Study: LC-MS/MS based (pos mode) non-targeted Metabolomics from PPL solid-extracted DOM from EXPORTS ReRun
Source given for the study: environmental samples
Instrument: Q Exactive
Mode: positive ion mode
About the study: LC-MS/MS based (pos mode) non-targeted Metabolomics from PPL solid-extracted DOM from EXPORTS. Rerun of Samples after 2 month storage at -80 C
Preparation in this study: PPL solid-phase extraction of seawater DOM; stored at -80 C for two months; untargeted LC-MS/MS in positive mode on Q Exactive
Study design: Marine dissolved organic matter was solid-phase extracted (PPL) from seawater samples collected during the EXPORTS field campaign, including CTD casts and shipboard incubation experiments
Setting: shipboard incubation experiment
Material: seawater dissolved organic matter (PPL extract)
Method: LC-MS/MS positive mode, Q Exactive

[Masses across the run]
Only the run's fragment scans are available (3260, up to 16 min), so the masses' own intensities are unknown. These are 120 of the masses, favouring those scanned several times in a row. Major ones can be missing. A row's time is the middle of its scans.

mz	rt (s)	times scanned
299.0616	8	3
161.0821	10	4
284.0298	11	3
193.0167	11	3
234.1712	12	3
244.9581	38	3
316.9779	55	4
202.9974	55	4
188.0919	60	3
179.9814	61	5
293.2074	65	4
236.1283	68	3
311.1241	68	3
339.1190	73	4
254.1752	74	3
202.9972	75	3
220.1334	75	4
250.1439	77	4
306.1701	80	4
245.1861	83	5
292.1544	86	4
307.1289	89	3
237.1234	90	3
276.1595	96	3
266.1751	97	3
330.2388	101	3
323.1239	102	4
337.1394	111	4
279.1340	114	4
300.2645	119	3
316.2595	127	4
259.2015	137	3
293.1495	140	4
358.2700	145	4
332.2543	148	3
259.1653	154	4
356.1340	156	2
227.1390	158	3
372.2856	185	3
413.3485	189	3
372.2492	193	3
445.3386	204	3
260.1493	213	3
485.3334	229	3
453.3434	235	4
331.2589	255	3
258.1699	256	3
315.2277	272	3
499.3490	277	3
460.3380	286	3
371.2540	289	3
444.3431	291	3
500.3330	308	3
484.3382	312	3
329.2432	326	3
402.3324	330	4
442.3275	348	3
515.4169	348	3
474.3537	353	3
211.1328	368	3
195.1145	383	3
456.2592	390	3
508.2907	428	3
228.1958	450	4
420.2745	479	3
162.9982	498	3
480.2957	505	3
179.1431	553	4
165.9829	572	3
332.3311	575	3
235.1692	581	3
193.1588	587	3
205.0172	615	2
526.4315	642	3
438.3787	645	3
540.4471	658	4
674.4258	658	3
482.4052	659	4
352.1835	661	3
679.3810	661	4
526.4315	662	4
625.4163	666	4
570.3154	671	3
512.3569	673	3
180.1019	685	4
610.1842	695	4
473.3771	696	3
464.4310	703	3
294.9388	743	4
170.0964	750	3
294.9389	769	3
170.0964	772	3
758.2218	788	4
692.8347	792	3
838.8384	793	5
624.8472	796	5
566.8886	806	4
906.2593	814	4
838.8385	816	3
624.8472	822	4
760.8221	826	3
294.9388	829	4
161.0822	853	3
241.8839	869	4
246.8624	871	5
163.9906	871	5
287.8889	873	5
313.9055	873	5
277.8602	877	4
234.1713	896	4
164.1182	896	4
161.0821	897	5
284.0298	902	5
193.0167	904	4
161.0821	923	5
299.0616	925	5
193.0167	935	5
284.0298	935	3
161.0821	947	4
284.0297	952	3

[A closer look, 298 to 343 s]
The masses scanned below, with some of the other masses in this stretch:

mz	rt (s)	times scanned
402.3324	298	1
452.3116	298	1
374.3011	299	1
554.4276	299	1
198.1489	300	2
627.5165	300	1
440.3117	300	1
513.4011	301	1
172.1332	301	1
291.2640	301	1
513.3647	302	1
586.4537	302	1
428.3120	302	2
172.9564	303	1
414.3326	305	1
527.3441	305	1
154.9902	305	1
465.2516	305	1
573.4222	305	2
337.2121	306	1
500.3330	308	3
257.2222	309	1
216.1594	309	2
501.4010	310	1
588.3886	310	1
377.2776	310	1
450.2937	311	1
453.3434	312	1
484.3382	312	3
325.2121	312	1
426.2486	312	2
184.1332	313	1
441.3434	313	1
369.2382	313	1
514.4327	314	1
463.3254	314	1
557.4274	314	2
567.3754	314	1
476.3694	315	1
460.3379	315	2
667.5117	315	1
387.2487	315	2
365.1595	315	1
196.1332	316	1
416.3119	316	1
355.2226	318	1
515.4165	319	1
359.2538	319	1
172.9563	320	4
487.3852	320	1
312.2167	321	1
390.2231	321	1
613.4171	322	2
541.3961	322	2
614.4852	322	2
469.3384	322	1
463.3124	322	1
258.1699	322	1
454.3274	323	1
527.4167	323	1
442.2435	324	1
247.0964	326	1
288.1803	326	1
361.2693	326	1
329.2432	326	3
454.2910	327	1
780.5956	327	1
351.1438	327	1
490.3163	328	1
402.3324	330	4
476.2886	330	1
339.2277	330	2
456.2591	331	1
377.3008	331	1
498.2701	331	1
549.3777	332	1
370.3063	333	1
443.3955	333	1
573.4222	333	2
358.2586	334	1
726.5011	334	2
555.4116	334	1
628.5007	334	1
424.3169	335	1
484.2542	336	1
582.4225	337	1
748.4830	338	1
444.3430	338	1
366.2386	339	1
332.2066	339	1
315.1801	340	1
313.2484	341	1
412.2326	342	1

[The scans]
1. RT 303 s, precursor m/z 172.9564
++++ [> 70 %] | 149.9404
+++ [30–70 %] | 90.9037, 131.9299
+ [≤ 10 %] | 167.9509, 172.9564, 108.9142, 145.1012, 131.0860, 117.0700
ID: Likely inorganic or metal-containing ion.

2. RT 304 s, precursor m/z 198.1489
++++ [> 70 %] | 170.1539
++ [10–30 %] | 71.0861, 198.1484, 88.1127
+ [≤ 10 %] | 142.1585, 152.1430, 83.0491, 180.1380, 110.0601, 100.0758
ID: Tentatively 6-oxo-6-(pentylamino)hexanoic acid, CCCCCNC(=O)CCCCC(=O)O or a related isomer (C11H21NO3, [M+H-H2O]+).
Chance of each structure for C11H21NO3 [M+H-H2O]+: 6-oxo-6-(pentylamino)hexanoic acid, CCCCCNC(=O)CCCCC(=O)O 34% | 6-(2-methylbutylamino)-6-oxohexanoic acid, CCC(C)CNC(=O)CCCCC(=O)O 16% | 6-(3-methylbutylamino)-6-oxohexanoic acid, CC(C)CCNC(=O)CCCCC(=O)O 5% | something else 45%
Fragment ions: m/z 71.0861 C5H11+ | m/z 88.1127 C5H14N+ | m/z 142.1585 C9H20N+ (C2O2 lost) | m/z 152.1430 C10H18N+ (CH2O2 lost) | m/z 170.1539 C10H20NO+ (CO lost) | m/z 198.1484 C11H20NO2+ (precursor)

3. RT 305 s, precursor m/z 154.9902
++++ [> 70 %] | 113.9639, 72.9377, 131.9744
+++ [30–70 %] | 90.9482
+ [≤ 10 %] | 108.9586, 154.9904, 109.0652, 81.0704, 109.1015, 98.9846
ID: Likely inorganic or metal-containing ion.

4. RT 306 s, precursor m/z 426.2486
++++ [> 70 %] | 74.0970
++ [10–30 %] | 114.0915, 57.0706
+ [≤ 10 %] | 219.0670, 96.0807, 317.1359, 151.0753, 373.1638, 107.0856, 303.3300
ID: Small ions: 114.0915 C6H12NO+, 74.0970 C4H12N+. Tentative formulas, best first: C22H36NO7+ 0.68. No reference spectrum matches.

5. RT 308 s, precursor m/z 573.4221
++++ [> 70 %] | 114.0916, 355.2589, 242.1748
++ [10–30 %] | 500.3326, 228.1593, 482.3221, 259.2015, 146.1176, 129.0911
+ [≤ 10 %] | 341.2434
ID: Likely formula C29H53N3O7 ([M+NH4]+, ion C29H57N4O7+).
Chance of each structure for C29H53N3O7 [M+NH4]+: COC(=O)CCCCCNC(=O)CCCCCNC(=O)CCCCCNC(=O)CCCCC(=O)OC(C)(C)C (in silico) 14% | something else 86%
Fragment ions: m/z 114.0916 C6H12NO+ | m/z 129.0911 C7H13O2+ | m/z 146.1176 C7H16NO2+ | m/z 228.1593 C12H22NO3+ | m/z 242.1748 C13H24NO3+ | m/z 259.2015 C13H27N2O3+

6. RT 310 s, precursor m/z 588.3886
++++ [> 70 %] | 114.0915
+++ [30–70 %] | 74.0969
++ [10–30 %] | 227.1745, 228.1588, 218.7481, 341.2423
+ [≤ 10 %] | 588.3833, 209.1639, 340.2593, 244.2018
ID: Small ions: 114.0915 C6H12NO+, 74.0969 C4H12N+. Formula: undetermined. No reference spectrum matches.

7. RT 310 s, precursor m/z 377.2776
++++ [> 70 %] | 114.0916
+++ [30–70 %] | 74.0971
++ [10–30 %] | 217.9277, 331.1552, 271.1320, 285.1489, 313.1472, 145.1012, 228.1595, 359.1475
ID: Small ions: 145.1012 C11H13+, 114.0916 C6H12NO+, 74.0971 C4H12N+. Formula: undetermined. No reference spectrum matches.

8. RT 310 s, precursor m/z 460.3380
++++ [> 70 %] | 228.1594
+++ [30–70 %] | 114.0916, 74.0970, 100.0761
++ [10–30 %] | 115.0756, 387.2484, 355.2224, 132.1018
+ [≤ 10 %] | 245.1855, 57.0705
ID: Best ion formula, uncertain: C23H46N3O6+.
Fragment ions: m/z 57.0705 C4H9+ | m/z 74.0970 C4H12N+ | m/z 100.0761 C5H10NO+ | m/z 114.0916 C6H12NO+ | m/z 115.0756 C6H11O2+ | m/z 132.1018 C6H14NO2+ | m/z 228.1594 C12H22NO3+

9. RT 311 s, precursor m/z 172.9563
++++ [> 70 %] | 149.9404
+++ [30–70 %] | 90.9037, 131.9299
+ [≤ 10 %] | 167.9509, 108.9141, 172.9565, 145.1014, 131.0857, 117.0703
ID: Likely inorganic or metal-containing ion.

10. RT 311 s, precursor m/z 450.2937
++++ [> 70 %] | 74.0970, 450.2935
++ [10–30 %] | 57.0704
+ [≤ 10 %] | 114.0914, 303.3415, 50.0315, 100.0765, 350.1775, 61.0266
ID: Likely formula C22H41N3O5 ([M+Na]+, ion C22H41N3NaO5+). Another ion of the same compound would help confirm this.
Fragment ions: m/z 57.0704 C4H9+ | m/z 74.0970 C4H12N+ | m/z 114.0914 C6H12NO+ | m/z 450.2935 C22H41N3NaO5+ (precursor)

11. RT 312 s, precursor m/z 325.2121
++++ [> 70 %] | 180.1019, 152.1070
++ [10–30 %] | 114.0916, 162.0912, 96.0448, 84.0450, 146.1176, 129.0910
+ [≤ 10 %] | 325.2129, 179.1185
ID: Likely formula C17H28N2O4 ([M+H]+, ion C17H29N2O4+).
Chance of each structure for C17H28N2O4 [M+H]+: COC(=O)CCCCCNC(=O)CCCCCN1CC=CC1=O (in silico) 11% | something else 89%
Fragment ions: m/z 84.0450 C4H6NO+ | m/z 96.0448 C5H6NO+ | m/z 114.0916 C6H12NO+ | m/z 129.0910 C7H13O2+ | m/z 146.1176 C7H16NO2+ | m/z 152.1070 C9H14NO+ | m/z 162.0912 C10H12NO+ | m/z 179.1185 C10H15N2O+ | m/z 180.1019 C10H14NO2+ | m/z 325.2129 C17H29N2O4+ (precursor)

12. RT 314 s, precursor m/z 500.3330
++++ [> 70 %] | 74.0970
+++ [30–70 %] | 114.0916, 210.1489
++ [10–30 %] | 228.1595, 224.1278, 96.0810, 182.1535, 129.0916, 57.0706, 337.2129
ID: Likely formula C25H45N3O7 ([M+H]+, ion C25H46N3O7+).
Fragment ions: m/z 57.0706 C4H9+ | m/z 74.0970 C4H12N+ | m/z 96.0810 C6H10N+ | m/z 114.0916 C6H12NO+ | m/z 129.0916 C7H13O2+ | m/z 182.1535 C11H20NO+ | m/z 210.1489 C12H20NO2+ | m/z 224.1278 C12H18NO3+ | m/z 228.1595 C12H22NO3+ | m/z 337.2129 C18H29N2O4+

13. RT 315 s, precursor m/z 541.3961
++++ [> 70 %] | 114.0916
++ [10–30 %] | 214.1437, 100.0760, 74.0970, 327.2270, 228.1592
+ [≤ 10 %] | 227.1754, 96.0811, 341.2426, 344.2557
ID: Likely formula C28H52N4O6 ([M+H]+, ion C28H53N4O6+).
Fragment ions: m/z 74.0970 C4H12N+ | m/z 96.0811 C6H10N+ | m/z 100.0760 C5H10NO+ | m/z 114.0916 C6H12NO+ | m/z 214.1437 C11H20NO3+ | m/z 227.1754 C12H23N2O2+ | m/z 228.1592 C12H22NO3+ | m/z 344.2557 C17H34N3O4+

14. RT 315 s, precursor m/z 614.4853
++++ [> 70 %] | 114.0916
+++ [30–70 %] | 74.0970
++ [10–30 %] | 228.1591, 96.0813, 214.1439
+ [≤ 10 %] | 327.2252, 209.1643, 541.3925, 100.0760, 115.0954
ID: Small ions: 114.0916 C6H12NO+, 100.0760 C5H10NO+, 96.0813 C6H10N+, 74.0970 C4H12N+. Formula: undetermined. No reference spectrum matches.

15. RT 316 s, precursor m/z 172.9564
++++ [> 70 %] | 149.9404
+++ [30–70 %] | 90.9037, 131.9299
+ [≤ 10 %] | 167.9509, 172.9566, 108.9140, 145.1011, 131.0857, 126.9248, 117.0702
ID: Likely inorganic or metal-containing ion.

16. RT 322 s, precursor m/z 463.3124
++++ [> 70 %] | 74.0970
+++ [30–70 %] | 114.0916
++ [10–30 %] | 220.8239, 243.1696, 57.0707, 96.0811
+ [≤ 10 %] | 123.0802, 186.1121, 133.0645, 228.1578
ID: Small ions: 114.0916 C6H12NO+, 96.0811 C6H10N+, 74.0970 C4H12N+. Formula: undetermined. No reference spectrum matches.

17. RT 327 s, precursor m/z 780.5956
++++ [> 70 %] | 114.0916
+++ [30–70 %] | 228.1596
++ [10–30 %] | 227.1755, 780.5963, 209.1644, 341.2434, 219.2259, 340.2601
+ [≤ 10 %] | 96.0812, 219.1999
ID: Small ions: 114.0916 C6H12NO+, 96.0812 C6H10N+. Formula: undetermined. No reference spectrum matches.

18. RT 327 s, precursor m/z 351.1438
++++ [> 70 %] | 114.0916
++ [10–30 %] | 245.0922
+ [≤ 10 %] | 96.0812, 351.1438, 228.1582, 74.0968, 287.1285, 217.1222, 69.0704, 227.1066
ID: Likely formula C18H22O7 ([M+H]+, ion C18H23O7+). Some main peaks are unassigned, so the spectrum may be mixed.

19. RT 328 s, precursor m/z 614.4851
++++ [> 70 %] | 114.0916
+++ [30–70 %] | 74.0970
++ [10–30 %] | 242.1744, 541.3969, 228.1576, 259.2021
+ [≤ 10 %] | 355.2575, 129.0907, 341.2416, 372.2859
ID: Small ions: 114.0916 C6H12NO+, 74.0970 C4H12N+. Formula: undetermined. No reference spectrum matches.

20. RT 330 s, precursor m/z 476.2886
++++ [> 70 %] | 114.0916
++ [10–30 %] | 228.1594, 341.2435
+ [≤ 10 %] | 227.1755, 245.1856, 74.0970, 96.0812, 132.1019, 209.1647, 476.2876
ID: Best ion formula, uncertain: C23H43ClN3O5+.
Chance of each structure for C23H42ClN3O5 [M+H]+: O=C(O)CCCCCNC(=O)CCCCCNC(=O)CCCCCNC(=O)CCCCCl (in silico) 15% | something else 85%
Fragment ions: m/z 74.0970 C4H12N+ | m/z 96.0812 C6H10N+ | m/z 114.0916 C6H12NO+ | m/z 132.1019 C6H14NO2+ | m/z 227.1755 C12H23N2O2+ | m/z 228.1594 C12H22NO3+ | m/z 245.1856 C12H25N2O3+ | m/z 341.2435 C18H33N2O4+ | m/z 476.2876 C23H43ClN3O5+ (precursor)

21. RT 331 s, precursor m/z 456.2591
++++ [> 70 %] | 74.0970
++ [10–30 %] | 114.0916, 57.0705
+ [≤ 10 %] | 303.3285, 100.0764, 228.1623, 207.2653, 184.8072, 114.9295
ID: Small ions: 114.0916 C6H12NO+, 74.0970 C4H12N+. Tentative formulas, best first: C23H38NO8+ 0.69. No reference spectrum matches.

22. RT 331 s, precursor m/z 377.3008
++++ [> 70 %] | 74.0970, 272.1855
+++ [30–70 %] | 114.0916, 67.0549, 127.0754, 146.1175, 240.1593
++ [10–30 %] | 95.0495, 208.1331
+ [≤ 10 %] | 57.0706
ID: Small ions: 146.1175 C7H16NO2+, 127.0754 C7H11O2+, 114.0916 C6H12NO+, 95.0495 C6H7O+, 74.0970 C4H12N+, 67.0549 C5H7+. Formula: undetermined. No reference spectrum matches.

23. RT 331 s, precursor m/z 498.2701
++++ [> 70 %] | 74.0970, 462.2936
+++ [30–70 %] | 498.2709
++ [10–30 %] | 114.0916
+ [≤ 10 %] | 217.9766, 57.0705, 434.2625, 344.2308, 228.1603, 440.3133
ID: Best ion formula, uncertain: C25H40NO9+. Another ion of the same compound would help confirm this.
Fragment ions: m/z 57.0705 C4H9+ | m/z 74.0970 C4H12N+ | m/z 114.0916 C6H12NO+ | m/z 228.1603 C12H22NO3+ | m/z 498.2709 C25H40NO9+ (precursor)

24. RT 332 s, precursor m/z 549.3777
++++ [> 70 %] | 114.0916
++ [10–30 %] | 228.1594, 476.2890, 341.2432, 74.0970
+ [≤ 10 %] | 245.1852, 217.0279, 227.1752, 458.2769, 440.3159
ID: Small ions: 114.0916 C6H12NO+, 74.0970 C4H12N+. Formula: undetermined. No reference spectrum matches.

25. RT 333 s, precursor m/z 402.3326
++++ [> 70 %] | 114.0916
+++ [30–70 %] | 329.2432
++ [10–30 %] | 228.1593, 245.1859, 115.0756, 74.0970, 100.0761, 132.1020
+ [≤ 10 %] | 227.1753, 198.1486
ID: Best ion formula, uncertain: C21H44N3O4+.
Fragment ions: m/z 74.0970 C4H12N+ | m/z 100.0761 C5H10NO+ | m/z 114.0916 C6H12NO+ | m/z 115.0756 C6H11O2+ | m/z 132.1020 C6H14NO2+ | m/z 227.1753 C12H23N2O2+ | m/z 228.1593 C12H22NO3+ | m/z 245.1859 C12H25N2O3+

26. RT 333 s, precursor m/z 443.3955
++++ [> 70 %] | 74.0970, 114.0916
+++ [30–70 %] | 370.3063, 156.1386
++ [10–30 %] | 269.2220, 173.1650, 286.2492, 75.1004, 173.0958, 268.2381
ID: Small ions: 173.1650 C9H21N2O+, 156.1386 C9H18NO+, 114.0916 C6H12NO+, 74.0970 C4H12N+. Formula: undetermined. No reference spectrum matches.

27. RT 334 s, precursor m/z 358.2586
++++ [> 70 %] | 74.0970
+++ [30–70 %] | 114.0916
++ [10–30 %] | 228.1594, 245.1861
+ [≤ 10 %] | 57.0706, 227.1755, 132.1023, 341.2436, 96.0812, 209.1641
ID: Composition C19H36NO5+; not identified further. A better scan would help confirm this.
Fragment ions: m/z 57.0706 C4H9+ | m/z 74.0970 C4H12N+ | m/z 96.0812 C6H10N+ | m/z 114.0916 C6H12NO+ | m/z 132.1023 C6H14NO2+ | m/z 228.1594 C12H22NO3+

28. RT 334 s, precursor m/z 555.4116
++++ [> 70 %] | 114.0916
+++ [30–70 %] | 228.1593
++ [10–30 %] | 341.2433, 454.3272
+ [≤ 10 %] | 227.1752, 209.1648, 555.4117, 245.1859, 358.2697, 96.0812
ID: Likely formula C29H54N4O6 ([M+H]+, ion C29H55N4O6+).
Chance of each structure for C29H54N4O6 [M+H]+: CCCCC(=O)NCCCCCC(=O)NCCCCCC(=O)NCCCCCC(=O)NCCCCCC(=O)O (in silico) 16% | something else 84%
Fragment ions: m/z 96.0812 C6H10N+ | m/z 114.0916 C6H12NO+ | m/z 209.1648 C12H21N2O+ | m/z 227.1752 C12H23N2O2+ | m/z 228.1593 C12H22NO3+ | m/z 245.1859 C12H25N2O3+ | m/z 555.4117 C29H55N4O6+ (precursor)

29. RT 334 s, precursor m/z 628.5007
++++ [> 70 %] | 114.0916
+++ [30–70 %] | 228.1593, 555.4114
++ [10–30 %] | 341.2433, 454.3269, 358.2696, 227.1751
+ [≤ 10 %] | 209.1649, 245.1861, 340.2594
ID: Small ions: 114.0916 C6H12NO+. Formula: undetermined. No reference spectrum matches.

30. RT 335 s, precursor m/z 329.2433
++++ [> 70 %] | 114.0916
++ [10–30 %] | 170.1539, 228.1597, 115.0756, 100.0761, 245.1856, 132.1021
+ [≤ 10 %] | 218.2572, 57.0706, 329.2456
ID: Likely formula C17H32N2O4 ([M+H]+, ion C17H33N2O4+). A better scan would help confirm this.
Fragment ions: m/z 57.0706 C4H9+ | m/z 100.0761 C5H10NO+ | m/z 114.0916 C6H12NO+ | m/z 115.0756 C6H11O2+ | m/z 132.1021 C6H14NO2+ | m/z 170.1539 C10H20NO+ | m/z 228.1597 C12H22NO3+ | m/z 329.2456 C17H33N2O4+ (precursor)

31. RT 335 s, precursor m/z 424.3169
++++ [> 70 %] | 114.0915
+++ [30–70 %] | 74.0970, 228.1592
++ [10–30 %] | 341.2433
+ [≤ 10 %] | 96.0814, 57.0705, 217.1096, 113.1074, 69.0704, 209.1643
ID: Best ion formula, uncertain: C23H42N3O4+. Another ion of the same compound would help confirm this.
Fragment ions: m/z 57.0705 C4H9+ | m/z 74.0970 C4H12N+ | m/z 96.0814 C6H10N+ | m/z 113.1074 C6H13N2+ | m/z 114.0915 C6H12NO+ | m/z 228.1592 C12H22NO3+

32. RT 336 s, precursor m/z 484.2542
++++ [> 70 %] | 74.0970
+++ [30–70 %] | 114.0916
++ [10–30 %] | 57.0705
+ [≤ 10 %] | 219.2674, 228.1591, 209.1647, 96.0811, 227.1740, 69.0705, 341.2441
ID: Small ions: 114.0916 C6H12NO+, 74.0970 C4H12N+. Formula: undetermined. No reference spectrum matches.

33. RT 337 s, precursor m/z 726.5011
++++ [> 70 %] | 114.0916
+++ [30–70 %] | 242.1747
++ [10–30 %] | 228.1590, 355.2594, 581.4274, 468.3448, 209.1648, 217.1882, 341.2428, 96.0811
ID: Best ion formula, uncertain: C37H68N5O9+.
Fragment ions: m/z 96.0811 C6H10N+ | m/z 114.0916 C6H12NO+ | m/z 209.1648 C12H21N2O+ | m/z 341.2428 C16H31N5O3+• | m/z 355.2594 C19H35N2O4+ | m/z 468.3448 C25H46N3O5+ | m/z 581.4274 C31H57N4O6+

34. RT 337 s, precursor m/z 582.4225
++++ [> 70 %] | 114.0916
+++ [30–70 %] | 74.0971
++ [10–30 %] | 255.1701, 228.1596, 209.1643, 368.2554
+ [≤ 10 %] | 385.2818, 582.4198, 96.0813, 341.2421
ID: Best ion formula, uncertain: C30H56N5O6+. Another ion of the same compound would help confirm this.
Fragment ions: m/z 74.0971 C4H12N+ | m/z 96.0813 C6H10N+ | m/z 114.0916 C6H12NO+ | m/z 209.1643 C10H19N5+• | m/z 228.1596 C12H22NO3+ | m/z 255.1701 C13H23N2O3+ | m/z 368.2554 C19H34N3O4+ | m/z 385.2818 C19H37N4O4+ | m/z 582.4198 C30H56N5O6+ (precursor)

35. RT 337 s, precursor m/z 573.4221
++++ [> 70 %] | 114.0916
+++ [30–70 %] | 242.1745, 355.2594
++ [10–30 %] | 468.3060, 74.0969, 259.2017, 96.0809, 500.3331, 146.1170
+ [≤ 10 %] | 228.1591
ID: Likely formula C29H53N3O7 ([M+NH4]+, ion C29H57N4O7+).
Chance of each structure for C29H53N3O7 [M+NH4]+: COC(=O)CCCCCNC(=O)CCCCCNC(=O)CCCCCNC(=O)CCCCC(=O)OC(C)(C)C (in silico) 14% | something else 86%
Fragment ions: m/z 74.0969 C4H12N+ | m/z 96.0809 C6H10N+ | m/z 114.0916 C6H12NO+ | m/z 259.2017 C13H27N2O3+ | m/z 355.2594 C19H35N2O4+ | m/z 500.3331 C25H46N3O7+ (C4H11N lost)

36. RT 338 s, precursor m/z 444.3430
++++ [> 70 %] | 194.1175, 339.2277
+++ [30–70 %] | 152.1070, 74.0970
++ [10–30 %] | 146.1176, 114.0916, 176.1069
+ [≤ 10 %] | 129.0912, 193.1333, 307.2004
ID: Small ions: 152.1070 C9H14NO+, 146.1176 C7H16NO2+, 129.0912 C7H13O2+, 114.0916 C6H12NO+, 74.0970 C4H12N+. Formula: undetermined. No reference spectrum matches.

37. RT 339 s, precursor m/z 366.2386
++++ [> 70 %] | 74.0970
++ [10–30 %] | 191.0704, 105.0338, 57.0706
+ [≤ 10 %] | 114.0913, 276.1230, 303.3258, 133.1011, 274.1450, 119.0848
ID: Best ion formula, uncertain: C19H32N3O4+. Another ion of the same compound would help confirm this.
Fragment ions: m/z 57.0706 C4H9+ | m/z 74.0970 C4H12N+ | m/z 105.0338 C7H5O+ | m/z 191.0704 C11H11O3+

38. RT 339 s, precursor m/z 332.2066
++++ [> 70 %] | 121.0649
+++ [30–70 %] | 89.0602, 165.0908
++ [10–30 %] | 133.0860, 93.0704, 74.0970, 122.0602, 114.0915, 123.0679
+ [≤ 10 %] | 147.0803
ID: [M+NH4]+ of C16H26O6; best candidate, uncertain: 2-[2-[2-[2-(2-phenoxyethoxy)ethoxy]ethoxy]ethoxy]ethanol, OCCOCCOCCOCCOCCOc1ccccc1.
Chance of each structure for C16H26O6 [M+NH4]+: 2-[2-[2-[2-(2-phenoxyethoxy)ethoxy]ethoxy]ethoxy]ethanol, OCCOCCOCCOCCOCCOc1ccccc1 57% | something else 43%
Fragment ions: m/z 89.0602 C4H9O2+ | m/z 93.0704 C7H9+ | m/z 121.0649 C8H9O+ | m/z 133.0860 C6H13O3+ | m/z 147.0803 C10H11O+ | m/z 165.0908 C10H13O2+

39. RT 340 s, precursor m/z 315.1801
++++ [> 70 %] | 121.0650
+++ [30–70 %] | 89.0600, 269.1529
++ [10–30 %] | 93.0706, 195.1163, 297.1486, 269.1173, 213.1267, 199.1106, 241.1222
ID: Appears at about the same time as scan 38, and the two masses fit one molecule, C16H26O6, as [M+NH4]+ there and [M+H]+ here. That would make the ion C16H27O6+.

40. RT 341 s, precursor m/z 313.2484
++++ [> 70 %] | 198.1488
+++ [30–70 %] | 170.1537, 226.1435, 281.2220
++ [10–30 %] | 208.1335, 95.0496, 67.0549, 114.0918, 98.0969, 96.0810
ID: Likely formula C17H32N2O3 ([M+H]+, ion C17H33N2O3+).
Chance of each structure for C17H32N2O3 [M+H]+: CCCCCNC(=O)CCCCC(=O)NCCCCCC=O (in silico) 11% | something else 89%
Fragment ions: m/z 67.0549 C5H7+ | m/z 95.0496 C6H7O+ | m/z 96.0810 C6H10N+ | m/z 98.0969 C6H12N+ | m/z 114.0918 C6H12NO+ | m/z 170.1537 C10H20NO+ | m/z 198.1488 C11H20NO2+ | m/z 226.1435 C12H20NO3+ (C5H13N lost)

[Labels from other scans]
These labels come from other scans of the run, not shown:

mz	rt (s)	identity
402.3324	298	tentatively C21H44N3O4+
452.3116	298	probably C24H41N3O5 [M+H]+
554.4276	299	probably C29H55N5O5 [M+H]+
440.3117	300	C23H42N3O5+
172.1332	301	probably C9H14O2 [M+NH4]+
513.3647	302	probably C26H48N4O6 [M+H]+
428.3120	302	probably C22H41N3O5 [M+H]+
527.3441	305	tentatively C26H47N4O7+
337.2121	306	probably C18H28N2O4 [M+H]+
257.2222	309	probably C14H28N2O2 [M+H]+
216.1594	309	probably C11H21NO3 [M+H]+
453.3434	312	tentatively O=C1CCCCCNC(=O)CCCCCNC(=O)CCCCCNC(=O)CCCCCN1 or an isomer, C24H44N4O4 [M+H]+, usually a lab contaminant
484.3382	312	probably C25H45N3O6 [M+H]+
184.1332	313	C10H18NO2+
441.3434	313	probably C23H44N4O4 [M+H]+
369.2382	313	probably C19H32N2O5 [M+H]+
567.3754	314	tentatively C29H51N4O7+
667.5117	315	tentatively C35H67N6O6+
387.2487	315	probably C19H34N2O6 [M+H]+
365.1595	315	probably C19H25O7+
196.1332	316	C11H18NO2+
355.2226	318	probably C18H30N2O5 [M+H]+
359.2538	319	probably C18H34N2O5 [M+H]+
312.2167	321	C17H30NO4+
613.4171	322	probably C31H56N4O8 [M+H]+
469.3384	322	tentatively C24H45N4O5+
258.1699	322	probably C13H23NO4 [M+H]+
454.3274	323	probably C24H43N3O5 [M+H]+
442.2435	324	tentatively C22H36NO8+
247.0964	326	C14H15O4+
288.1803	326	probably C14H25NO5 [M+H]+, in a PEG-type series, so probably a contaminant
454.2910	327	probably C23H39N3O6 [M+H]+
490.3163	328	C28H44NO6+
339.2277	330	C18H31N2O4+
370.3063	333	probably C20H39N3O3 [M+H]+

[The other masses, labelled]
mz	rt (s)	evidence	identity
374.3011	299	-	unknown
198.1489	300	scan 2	tentatively 6-oxo-6-(pentylamino)hexanoic acid or an isomer, C11H21NO3 [M+H-H2O]+
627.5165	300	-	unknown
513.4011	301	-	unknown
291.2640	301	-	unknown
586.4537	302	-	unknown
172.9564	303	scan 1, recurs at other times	probably an inorganic or metal-containing ion (perhaps background, or a peak's tail)
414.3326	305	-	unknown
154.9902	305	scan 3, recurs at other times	probably an inorganic or metal-containing ion (perhaps background, or a peak's tail)
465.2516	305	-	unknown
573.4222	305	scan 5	probably C29H53N3O7 [M+NH4]+
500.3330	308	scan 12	probably C25H45N3O7 [M+H]+
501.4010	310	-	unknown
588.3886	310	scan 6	unknown
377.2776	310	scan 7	unknown
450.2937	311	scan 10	probably C22H41N3O5 [M+Na]+
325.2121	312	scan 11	probably C17H28N2O4 [M+H]+
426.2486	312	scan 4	unknown
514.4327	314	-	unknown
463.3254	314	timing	probably [M+Na]+ of the molecule that gives 441.3434 (C23H44N4O4)
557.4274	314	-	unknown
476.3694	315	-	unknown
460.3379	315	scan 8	tentatively C23H46N3O6+
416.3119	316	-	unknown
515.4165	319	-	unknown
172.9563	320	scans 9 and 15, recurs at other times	probably an inorganic or metal-containing ion (perhaps background, or a peak's tail)
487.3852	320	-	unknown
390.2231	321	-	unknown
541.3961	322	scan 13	probably C28H52N4O6 [M+H]+
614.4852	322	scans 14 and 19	unknown
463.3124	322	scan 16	unknown
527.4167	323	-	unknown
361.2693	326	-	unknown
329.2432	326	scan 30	probably C17H32N2O4 [M+H]+
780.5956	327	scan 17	unknown
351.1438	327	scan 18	probably C18H22O7 [M+H]+ (the spectrum may be mixed)
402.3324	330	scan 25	tentatively C21H44N3O4+
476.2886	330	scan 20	tentatively C23H43ClN3O5+
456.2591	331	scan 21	unknown
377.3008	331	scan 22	unknown
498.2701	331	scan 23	tentatively C25H40NO9+
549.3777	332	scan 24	unknown
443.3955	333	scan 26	unknown
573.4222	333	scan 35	probably C29H53N3O7 [M+NH4]+
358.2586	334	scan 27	probably C19H36NO5+
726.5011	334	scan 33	tentatively C37H68N5O9+
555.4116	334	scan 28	probably C29H54N4O6 [M+H]+
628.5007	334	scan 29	unknown
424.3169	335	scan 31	tentatively C23H42N3O4+
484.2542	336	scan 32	unknown
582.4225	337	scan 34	tentatively C30H56N5O6+
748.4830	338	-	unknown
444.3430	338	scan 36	unknown
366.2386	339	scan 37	tentatively C19H32N3O4+
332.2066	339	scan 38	tentatively 2-[2-[2-[2-(2-phenoxyethoxy)ethoxy]ethoxy]ethoxy]ethanol, C16H26O6 [M+NH4]+, usually a lab contaminant
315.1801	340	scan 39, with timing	probably [M+H]+ of the molecule that gives 332.2066 (C16H26O6), usually a lab contaminant
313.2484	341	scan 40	probably C17H32N2O3 [M+H]+
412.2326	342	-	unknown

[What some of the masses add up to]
- At 313 s, 2 masses probably come from one molecule, C23H44N4O4: 441.3434 [M+H]+ and 463.3254 [M+Na]+.
- At 339 s, 2 masses probably come from one molecule, tentatively 2-[2-[2-[2-(2-phenoxyethoxy)ethoxy]ethoxy]ethoxy]ethanol (C16H26O6), usually a lab contaminant: 332.2066 [M+NH4]+ and 315.1801 [M+H]+.